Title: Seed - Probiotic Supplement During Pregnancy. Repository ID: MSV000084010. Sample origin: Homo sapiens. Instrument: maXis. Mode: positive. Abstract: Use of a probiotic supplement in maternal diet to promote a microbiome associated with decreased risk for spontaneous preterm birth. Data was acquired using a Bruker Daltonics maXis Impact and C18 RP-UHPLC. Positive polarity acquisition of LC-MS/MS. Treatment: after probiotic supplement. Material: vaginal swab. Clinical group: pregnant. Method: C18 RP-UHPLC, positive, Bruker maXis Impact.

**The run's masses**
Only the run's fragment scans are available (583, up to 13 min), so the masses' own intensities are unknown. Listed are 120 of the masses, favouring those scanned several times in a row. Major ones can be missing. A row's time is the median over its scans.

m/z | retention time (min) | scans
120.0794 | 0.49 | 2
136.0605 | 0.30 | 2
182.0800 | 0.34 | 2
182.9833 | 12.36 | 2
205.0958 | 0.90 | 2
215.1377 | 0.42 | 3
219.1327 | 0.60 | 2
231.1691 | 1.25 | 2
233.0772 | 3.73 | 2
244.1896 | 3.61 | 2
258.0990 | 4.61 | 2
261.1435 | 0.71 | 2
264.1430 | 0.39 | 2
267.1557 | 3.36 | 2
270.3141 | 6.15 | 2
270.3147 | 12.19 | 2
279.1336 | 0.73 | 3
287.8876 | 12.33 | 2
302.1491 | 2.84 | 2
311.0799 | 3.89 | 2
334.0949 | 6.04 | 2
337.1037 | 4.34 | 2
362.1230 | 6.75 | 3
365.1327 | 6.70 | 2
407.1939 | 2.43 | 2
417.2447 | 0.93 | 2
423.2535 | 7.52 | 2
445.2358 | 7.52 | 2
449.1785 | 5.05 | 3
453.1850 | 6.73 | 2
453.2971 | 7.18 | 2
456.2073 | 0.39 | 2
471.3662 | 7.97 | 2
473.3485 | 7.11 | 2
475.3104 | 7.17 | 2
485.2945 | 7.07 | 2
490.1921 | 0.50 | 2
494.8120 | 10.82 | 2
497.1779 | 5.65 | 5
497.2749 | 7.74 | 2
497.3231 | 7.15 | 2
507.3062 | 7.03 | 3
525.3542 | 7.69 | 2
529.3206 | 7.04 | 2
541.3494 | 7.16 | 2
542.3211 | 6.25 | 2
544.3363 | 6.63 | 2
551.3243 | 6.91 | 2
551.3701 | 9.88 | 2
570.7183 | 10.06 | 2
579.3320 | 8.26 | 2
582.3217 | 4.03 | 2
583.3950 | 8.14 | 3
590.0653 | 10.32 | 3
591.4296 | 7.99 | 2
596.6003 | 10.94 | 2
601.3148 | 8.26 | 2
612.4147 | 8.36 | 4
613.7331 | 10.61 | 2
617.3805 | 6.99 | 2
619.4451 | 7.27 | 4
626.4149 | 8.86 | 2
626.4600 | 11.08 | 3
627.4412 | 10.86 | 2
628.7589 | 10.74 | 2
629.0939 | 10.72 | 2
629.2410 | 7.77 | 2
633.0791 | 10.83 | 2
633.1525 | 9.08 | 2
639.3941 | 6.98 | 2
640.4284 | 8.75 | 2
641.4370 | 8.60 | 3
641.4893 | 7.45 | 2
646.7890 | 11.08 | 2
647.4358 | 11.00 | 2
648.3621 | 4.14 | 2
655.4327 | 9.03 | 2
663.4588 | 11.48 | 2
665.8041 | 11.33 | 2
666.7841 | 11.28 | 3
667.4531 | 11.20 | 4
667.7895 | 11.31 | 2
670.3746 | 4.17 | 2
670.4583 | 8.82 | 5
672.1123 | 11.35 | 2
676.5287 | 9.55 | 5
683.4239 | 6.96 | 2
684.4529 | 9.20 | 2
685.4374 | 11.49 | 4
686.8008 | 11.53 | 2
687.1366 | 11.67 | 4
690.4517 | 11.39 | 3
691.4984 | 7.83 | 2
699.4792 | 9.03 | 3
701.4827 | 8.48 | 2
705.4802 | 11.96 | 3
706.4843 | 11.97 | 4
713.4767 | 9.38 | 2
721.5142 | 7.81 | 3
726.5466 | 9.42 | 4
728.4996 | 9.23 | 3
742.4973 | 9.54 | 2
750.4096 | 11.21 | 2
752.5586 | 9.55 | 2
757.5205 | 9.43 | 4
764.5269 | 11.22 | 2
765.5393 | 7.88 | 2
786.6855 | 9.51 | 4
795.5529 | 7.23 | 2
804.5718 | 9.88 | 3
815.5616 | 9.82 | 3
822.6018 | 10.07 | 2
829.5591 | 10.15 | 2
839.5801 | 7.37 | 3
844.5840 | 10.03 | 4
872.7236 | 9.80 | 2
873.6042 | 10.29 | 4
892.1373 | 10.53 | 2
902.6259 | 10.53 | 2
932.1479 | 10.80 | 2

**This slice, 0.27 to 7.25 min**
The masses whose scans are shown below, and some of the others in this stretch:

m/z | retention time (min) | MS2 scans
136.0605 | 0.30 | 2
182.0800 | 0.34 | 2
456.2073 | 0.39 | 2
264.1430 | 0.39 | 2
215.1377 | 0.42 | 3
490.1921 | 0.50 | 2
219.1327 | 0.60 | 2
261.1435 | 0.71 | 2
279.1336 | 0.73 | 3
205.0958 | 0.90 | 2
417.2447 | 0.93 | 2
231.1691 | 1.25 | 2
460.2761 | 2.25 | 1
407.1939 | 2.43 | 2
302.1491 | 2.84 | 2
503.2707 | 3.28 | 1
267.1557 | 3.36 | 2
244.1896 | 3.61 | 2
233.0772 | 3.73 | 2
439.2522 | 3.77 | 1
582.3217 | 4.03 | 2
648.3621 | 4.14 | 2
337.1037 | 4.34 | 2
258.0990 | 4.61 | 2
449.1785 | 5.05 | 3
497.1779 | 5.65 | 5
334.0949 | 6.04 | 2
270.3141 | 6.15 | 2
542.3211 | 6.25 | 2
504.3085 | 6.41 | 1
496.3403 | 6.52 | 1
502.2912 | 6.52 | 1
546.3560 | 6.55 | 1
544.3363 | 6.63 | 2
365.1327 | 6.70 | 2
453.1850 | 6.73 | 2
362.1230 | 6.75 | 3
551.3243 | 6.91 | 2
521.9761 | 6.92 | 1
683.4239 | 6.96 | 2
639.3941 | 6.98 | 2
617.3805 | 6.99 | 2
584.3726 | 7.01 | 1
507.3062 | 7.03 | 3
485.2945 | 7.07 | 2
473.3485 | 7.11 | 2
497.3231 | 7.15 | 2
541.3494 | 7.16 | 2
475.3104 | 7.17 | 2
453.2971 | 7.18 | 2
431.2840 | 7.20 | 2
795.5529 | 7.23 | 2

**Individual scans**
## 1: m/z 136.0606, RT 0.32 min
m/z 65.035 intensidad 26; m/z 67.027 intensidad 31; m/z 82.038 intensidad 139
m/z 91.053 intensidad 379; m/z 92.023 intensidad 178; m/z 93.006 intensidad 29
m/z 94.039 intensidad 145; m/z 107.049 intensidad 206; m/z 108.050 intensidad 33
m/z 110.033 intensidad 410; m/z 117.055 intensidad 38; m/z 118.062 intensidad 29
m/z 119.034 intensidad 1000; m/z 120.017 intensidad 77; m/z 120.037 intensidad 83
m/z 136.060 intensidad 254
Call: Ion formula C5H6N5+; adduct and structure open. Likely class: Imidazopyrimidines. This scan alone may not settle the call.
Peak formulas, by exact mass:
82.038 C3H4N3+ (loss of C2H2N2)
92.023 C4H2N3+ (loss of CH4N2)
94.039 C4H4N3+ (loss of CH2N2)
119.034 C5H3N4+ (loss of NH3)
136.060 C5H6N5+ precursor

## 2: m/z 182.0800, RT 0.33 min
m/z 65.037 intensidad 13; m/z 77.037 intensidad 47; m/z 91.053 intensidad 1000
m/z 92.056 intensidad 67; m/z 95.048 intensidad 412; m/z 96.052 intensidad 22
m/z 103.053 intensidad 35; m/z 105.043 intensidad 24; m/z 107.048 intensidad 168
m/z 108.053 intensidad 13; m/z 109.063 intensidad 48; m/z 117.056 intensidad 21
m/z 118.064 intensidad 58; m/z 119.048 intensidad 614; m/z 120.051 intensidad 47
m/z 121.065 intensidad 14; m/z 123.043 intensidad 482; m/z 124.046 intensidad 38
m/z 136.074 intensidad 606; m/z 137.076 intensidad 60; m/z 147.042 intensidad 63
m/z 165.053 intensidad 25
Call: Neutral formula C9H11NO3 ([M+H]+); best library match Tyrosine, SMILES NC(Cc1ccc(O)cc1)C(=O)O.
Peak formulas, by exact mass:
65.037 C5H5+
77.037 C6H5+ phenyl
91.053 C7H7+ benzyl/tropylium
95.048 C6H7O+ (*c1ccc(O)cc1)
103.053 C8H7+ (loss of CH5NO3)
107.048 C7H7O+ hydroxybenzyl
109.063 C7H9O+ (*Cc1ccc(O)cc1)
118.064 C8H8N+ (loss of CH2O2 + H2O)
119.048 C8H7O+ (loss of CH5NO2)
121.065 C8H9O+ (loss of CH3NO2)
123.043 C7H7O2+ (loss of C2H5NO)
136.074 C8H10NO+ tyrosine immonium
147.042 C9H7O2+ (loss of H2O + NH3)
165.053 C9H9O3+ (loss of NH3)

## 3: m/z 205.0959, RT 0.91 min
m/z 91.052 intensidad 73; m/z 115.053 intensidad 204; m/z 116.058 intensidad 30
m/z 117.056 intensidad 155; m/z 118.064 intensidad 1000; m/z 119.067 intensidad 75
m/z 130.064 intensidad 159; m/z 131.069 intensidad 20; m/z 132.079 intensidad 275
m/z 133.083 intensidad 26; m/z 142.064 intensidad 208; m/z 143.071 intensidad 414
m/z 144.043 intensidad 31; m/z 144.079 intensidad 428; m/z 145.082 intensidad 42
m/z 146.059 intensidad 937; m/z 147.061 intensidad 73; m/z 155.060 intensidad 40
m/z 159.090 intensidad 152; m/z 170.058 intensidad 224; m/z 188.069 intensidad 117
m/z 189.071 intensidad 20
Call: [M+H]+ of Tryptophan (C11H12N2O2); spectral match. NC(Cc1c[nH]c2ccccc12)C(=O)O.
Peak formulas, by exact mass:
91.052 C7H7+
115.053 C9H7+ (loss of C2H6N2O2)
118.064 C8H8N+ (*c1c[nH]c2ccccc12)
130.064 C9H8N+ indolylmethyl (quinolinium)
132.079 C9H10N+ (*Cc1c[nH]c2ccccc12)
142.064 C10H8N+ (loss of CH5NO2)
144.079 C10H10N+ (loss of CH3NO2)
146.059 C9H8NO+ (loss of C2H5NO)
159.090 C10H11N2+ tryptophan immonium
170.058 C11H8NO+ (loss of H2O + NH3)
188.069 C11H10NO2+ (loss of NH3)

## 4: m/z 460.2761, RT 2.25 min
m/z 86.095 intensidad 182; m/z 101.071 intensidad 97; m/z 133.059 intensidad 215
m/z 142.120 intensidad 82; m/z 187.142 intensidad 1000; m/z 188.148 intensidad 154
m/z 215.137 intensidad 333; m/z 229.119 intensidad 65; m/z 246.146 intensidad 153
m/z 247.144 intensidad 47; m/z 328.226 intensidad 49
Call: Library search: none. No confident formula. Fragments with one fitting formula: 101.071 C4H9N2O+, 86.095 C5H12N+.

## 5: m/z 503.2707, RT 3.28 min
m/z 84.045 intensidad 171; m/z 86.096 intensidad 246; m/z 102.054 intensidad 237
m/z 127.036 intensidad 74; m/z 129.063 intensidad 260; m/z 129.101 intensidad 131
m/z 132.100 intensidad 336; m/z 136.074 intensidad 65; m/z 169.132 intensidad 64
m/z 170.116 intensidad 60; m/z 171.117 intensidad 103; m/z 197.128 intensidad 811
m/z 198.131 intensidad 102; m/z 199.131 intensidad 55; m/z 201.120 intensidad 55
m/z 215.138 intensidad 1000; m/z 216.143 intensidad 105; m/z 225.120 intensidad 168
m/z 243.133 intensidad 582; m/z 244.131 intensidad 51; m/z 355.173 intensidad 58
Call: Ion C22H39N4O9+, likely [M+H]+ of C22H38N4O9; structure open.
Ranked candidates for C22H38N4O9 [M+H]+:
CC(C)CC(N)C(=O)NC(CCC(=O)O)C(=O)NC(CCC(=O)O)C(=O)NC(CC(C)C)C(=O)O 0.14
something else 0.86
Peak formulas, by exact mass:
84.045 C4H6NO+
86.096 C5H12N+
102.054 C4H8NO2+
129.063 C5H9N2O2+
129.101 C6H13N2O+
132.100 C6H14NO2+
136.074 C8H10NO+
169.132 C9H17N2O+
170.116 C9H16NO2+
171.117 C13H15+
197.128 C10H17N2O2+
201.120 C9H17N2O3+
215.138 C10H19N2O3+
225.120 C11H17N2O3+
244.131 C15H18NO2+

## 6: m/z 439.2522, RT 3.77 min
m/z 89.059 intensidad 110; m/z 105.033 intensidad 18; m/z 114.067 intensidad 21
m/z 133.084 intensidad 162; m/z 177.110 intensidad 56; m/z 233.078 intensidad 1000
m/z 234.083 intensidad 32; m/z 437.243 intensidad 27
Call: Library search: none. Candidate ion formulas, none certain: C22H41NaO5P+ 0.15. Fragments with one fitting formula: 89.059 C4H9O2+.

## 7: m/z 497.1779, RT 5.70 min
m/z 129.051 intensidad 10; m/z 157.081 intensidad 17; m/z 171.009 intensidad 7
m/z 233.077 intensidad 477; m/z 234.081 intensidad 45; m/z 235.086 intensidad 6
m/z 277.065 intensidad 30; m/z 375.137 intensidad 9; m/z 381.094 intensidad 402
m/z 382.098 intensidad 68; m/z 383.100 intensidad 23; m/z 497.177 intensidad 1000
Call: Ion C25H30NaO9+, likely [M+Na]+ of C25H30O9; structure open.
Peak formulas, by exact mass:
381.094 C19H18NaO7+
497.177 C25H30NaO9+ precursor

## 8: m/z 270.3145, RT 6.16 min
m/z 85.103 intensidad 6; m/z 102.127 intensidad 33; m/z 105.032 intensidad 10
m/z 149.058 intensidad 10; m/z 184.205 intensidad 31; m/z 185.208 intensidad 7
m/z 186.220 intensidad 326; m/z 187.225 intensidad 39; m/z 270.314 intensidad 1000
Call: Ion formula C18H40N+; adduct and structure open.
Peak formulas, by exact mass:
102.127 C6H16N+
184.205 C12H26N+ (loss of C6H14)
186.220 C12H28N+ (loss of C6H12)
270.314 C18H40N+ precursor

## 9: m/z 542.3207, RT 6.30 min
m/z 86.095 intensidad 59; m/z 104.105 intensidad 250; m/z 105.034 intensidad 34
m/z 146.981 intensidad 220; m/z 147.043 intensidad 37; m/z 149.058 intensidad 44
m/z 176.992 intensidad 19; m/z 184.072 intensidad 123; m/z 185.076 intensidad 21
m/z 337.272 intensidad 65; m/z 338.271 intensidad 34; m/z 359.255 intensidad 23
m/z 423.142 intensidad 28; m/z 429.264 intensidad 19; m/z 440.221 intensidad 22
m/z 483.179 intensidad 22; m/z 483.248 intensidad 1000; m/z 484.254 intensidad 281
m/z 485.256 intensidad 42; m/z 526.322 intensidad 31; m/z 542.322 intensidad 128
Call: Ion C26H50NNaO7P+, likely [M+Na]+ of C26H50NO7P; structure open.
Peak formulas, by exact mass:
86.095 C5H12N+
104.105 C5H14NO+
149.058 C9H9O2+
483.248 C23H41NaO7P+ (loss of C3H9N)
542.322 C26H50NNaO7P+ precursor

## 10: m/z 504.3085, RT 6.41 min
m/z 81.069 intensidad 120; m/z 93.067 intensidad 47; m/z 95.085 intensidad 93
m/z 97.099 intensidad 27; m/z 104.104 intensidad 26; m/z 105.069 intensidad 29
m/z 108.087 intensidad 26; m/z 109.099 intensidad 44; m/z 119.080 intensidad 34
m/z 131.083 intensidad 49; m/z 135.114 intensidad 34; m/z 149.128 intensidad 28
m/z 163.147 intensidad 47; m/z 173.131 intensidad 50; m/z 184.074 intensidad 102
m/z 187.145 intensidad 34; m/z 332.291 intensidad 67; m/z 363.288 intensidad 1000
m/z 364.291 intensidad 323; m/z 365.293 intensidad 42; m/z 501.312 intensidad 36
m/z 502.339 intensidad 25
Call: Ion formula C25H47NO7P+; adduct and structure open.
Peak formulas, by exact mass:
81.069 C6H9+
95.085 C7H11+
109.099 C8H13+
131.083 C10H11+
163.147 C12H19+
173.131 C13H17+
332.291 C22H38NO+
363.288 C23H39O3+

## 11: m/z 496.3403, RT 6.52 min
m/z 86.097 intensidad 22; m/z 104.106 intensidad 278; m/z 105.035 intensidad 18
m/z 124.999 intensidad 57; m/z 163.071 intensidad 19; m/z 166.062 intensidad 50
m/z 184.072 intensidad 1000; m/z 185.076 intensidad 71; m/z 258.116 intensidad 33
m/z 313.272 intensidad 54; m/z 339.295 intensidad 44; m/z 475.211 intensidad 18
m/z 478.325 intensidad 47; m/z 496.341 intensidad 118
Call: LPC 16:0, C24H50NO7P, [M+H]+; lysophosphatidylcholine by its class-specific fragments.
Peak formulas, by exact mass:
104.106 C5H14NO+
124.999 C2H6O4P+
313.272 C19H37O3+
478.325 C24H49NO6P+ (loss of H2O)

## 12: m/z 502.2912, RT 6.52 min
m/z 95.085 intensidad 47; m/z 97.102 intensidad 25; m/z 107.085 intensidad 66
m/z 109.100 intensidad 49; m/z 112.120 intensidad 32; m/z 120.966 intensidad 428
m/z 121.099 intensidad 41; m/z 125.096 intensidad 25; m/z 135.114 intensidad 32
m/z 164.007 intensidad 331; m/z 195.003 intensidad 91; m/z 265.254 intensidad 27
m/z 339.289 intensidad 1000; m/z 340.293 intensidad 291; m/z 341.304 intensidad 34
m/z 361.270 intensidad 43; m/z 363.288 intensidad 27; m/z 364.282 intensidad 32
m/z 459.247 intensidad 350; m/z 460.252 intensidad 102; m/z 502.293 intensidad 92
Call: Tentative: LPE 18:1 (C23H46NO7P, [M+Na]+).
Peak formulas, by exact mass:
95.085 C7H11+
97.102 C7H13+
107.085 C8H11+
109.100 C8H13+
120.966 C2H2O4P+
164.007 C2H8NNaO4P+
339.289 C21H39O3+
341.304 C21H41O3+
459.247 C21H41NaO7P+ (loss of C2H5N)

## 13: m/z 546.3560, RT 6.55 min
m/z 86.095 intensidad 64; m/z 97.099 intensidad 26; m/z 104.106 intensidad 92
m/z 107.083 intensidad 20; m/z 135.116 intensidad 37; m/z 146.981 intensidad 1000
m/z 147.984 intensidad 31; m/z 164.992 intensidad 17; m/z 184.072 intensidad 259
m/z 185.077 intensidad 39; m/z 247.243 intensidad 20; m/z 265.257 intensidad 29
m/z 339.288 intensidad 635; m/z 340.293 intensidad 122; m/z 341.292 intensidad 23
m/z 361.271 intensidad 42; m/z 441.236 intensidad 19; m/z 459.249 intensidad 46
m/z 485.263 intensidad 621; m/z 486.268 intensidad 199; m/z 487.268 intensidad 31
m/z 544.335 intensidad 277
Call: Ion formula C28H53NO7P+; adduct and structure open.

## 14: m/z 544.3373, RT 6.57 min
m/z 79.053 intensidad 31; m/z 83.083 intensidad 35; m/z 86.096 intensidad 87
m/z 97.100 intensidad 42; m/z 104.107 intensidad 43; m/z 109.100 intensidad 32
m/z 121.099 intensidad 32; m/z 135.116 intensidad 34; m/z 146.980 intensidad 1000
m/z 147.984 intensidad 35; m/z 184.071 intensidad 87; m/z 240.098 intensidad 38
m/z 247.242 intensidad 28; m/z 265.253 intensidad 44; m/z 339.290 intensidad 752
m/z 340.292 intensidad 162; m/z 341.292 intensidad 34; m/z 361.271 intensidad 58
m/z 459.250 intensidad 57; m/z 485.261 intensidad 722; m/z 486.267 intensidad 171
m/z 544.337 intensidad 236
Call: Ion C26H52NNaO7P+, likely [M+Na]+ of C26H52NO7P; structure open.
Peak formulas, by exact mass:
86.096 C5H12N+
97.100 C7H13+
104.107 C5H14NO+
146.980 C2H5NaO4P+
265.253 C18H33O+
485.261 C23H43NaO7P+ (loss of C3H9N)
544.337 C26H52NNaO7P+ precursor

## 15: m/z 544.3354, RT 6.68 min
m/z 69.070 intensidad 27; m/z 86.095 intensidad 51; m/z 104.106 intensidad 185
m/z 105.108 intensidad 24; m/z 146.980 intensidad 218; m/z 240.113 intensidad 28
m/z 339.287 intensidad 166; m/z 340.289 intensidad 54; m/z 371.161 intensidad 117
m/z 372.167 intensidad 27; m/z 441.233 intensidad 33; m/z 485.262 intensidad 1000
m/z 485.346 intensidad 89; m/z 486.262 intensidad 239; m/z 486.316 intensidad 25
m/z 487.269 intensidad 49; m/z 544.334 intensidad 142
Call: Ion C26H52NNaO7P+, likely [M+Na]+ of C26H52NO7P; structure open.
Peak formulas, by exact mass:
86.095 C5H12N+
104.106 C5H14NO+
146.980 C2H5NaO4P+
485.262 C23H43NaO7P+ (loss of C3H9N)
544.334 C26H52NNaO7P+ precursor

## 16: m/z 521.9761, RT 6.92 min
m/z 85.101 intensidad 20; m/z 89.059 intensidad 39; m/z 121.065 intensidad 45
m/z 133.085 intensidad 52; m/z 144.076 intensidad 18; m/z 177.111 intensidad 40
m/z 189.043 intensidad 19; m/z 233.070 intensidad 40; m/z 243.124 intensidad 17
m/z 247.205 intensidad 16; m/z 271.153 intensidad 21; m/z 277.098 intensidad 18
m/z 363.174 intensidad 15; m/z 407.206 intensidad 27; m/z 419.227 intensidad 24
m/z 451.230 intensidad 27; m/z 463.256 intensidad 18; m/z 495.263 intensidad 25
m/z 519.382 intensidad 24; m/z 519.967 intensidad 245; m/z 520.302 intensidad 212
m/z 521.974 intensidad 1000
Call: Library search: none. No confident formula. Fragments with one fitting formula: 89.059 C4H9O2+, 85.101 C6H13+.

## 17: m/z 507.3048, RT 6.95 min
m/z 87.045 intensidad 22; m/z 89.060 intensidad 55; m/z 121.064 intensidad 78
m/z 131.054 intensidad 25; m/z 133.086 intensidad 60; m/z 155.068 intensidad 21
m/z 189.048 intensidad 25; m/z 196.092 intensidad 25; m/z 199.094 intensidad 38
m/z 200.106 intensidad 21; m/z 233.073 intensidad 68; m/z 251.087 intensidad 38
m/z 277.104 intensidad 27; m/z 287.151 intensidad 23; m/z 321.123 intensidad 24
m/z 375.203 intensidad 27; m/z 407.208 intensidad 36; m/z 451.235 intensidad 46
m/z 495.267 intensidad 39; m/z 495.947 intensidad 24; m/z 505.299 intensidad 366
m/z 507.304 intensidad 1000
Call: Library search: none. No confident formula. Fragments with one fitting formula: 89.060 C4H9O2+, 87.045 C4H7O2+.

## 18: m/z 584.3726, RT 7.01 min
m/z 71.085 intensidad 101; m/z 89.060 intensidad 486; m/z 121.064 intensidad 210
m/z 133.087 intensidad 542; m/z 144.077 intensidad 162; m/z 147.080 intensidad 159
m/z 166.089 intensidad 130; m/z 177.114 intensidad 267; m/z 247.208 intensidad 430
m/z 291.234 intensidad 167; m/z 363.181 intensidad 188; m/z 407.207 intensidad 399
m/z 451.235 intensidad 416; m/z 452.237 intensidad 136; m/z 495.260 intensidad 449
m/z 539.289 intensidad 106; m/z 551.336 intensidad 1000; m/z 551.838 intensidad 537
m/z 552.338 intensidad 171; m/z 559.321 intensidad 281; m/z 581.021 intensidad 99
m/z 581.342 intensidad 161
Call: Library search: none. No confident formula. Fragments with one fitting formula: 89.060 C4H9O2+, 71.085 C5H11+.

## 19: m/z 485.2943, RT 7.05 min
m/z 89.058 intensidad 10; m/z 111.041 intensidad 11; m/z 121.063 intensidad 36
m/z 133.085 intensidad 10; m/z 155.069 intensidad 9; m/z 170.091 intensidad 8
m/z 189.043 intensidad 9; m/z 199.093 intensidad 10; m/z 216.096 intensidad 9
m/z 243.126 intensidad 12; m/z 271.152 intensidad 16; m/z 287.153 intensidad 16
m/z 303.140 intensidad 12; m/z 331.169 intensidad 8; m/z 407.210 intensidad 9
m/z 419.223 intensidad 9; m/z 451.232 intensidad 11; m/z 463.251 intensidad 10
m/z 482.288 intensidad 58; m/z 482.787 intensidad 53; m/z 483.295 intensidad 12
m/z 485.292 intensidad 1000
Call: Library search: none. No confident formula. Fragments with one fitting formula: 89.058 C4H9O2+.

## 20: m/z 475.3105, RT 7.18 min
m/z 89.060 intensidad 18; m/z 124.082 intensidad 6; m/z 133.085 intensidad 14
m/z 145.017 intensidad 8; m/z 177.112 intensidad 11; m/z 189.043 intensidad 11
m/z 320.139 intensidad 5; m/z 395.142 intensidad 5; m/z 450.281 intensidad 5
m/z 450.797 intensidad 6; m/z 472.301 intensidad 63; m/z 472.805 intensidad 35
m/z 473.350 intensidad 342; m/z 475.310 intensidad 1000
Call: Ion formula probably C27H43N2O5+. This spectrum alone may not be enough to confirm it.

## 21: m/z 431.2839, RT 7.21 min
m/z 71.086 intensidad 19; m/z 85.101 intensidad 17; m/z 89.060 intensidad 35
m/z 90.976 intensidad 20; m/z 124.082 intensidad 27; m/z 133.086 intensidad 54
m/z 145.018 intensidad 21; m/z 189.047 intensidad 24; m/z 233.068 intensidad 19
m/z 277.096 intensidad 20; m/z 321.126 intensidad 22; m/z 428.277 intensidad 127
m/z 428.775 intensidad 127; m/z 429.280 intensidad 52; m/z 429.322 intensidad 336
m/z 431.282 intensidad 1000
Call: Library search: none. No confident formula. Fragments with one fitting formula: 89.060 C4H9O2+, 85.101 C6H13+, 71.086 C5H11+.

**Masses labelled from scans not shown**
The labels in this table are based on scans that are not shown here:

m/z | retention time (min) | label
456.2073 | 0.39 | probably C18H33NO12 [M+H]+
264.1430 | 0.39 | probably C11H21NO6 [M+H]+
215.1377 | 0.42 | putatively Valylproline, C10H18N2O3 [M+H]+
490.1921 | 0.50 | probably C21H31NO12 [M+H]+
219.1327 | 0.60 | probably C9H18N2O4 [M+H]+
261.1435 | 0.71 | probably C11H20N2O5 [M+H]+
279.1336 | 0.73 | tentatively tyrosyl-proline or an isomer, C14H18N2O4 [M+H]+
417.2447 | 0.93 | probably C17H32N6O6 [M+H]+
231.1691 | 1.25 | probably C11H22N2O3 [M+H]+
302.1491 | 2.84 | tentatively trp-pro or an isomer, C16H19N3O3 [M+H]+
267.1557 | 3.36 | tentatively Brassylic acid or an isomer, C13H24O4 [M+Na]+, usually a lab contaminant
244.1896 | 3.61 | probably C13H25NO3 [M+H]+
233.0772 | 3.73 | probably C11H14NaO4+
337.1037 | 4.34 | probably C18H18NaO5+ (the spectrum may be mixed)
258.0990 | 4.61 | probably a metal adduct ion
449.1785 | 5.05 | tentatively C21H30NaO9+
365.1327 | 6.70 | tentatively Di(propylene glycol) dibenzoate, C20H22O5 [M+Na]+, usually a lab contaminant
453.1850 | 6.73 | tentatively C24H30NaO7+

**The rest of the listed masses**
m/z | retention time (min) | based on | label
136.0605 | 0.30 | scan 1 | probably C5H6N5+
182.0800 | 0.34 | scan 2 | putatively Tyrosine, C9H11NO3 [M+H]+
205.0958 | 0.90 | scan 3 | putatively Tryptophan, C11H12N2O2 [M+H]+
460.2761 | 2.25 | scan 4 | unknown
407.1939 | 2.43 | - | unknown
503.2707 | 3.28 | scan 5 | probably C22H38N4O9 [M+H]+
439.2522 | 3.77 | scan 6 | unknown
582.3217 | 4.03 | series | likely an ethoxylated polymer, one of a series with steps of C2H4O
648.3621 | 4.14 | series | likely an ethoxylated polymer, one of a series with steps of C2H4O
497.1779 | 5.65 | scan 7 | probably C25H30O9 [M+Na]+
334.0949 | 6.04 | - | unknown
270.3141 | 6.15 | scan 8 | C18H40N+
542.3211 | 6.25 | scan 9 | probably C26H50NO7P [M+Na]+
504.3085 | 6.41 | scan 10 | C25H47NO7P+
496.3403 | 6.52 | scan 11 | LPC 16:0, C24H50NO7P [M+H]+
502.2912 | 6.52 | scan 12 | tentatively LPE 18:1 or an isomer, C23H46NO7P [M+Na]+
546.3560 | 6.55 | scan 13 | probably C28H53NO7P+
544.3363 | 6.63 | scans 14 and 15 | probably C26H52NO7P [M+Na]+
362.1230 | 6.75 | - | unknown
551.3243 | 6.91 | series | likely an ethoxylated polymer, one of a series with steps of C2H4O
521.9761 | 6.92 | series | likely an ethoxylated polymer, one of a series with steps of C2H4O
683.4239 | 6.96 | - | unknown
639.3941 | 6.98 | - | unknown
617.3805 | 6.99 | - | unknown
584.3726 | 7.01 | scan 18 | unknown
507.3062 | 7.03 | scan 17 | unknown
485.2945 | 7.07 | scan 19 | unknown
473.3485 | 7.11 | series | likely an ethoxylated polymer, one of a series with steps of C2H4O
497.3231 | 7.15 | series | likely an ethoxylated polymer, one of a series with steps of C2H4O
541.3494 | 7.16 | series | likely an ethoxylated polymer, one of a series with steps of C2H4O
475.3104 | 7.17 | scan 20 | tentatively C27H43N2O5+
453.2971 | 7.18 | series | likely an ethoxylated polymer, one of a series with steps of C2H4O
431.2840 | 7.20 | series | likely an ethoxylated polymer, one of a series with steps of C2H4O
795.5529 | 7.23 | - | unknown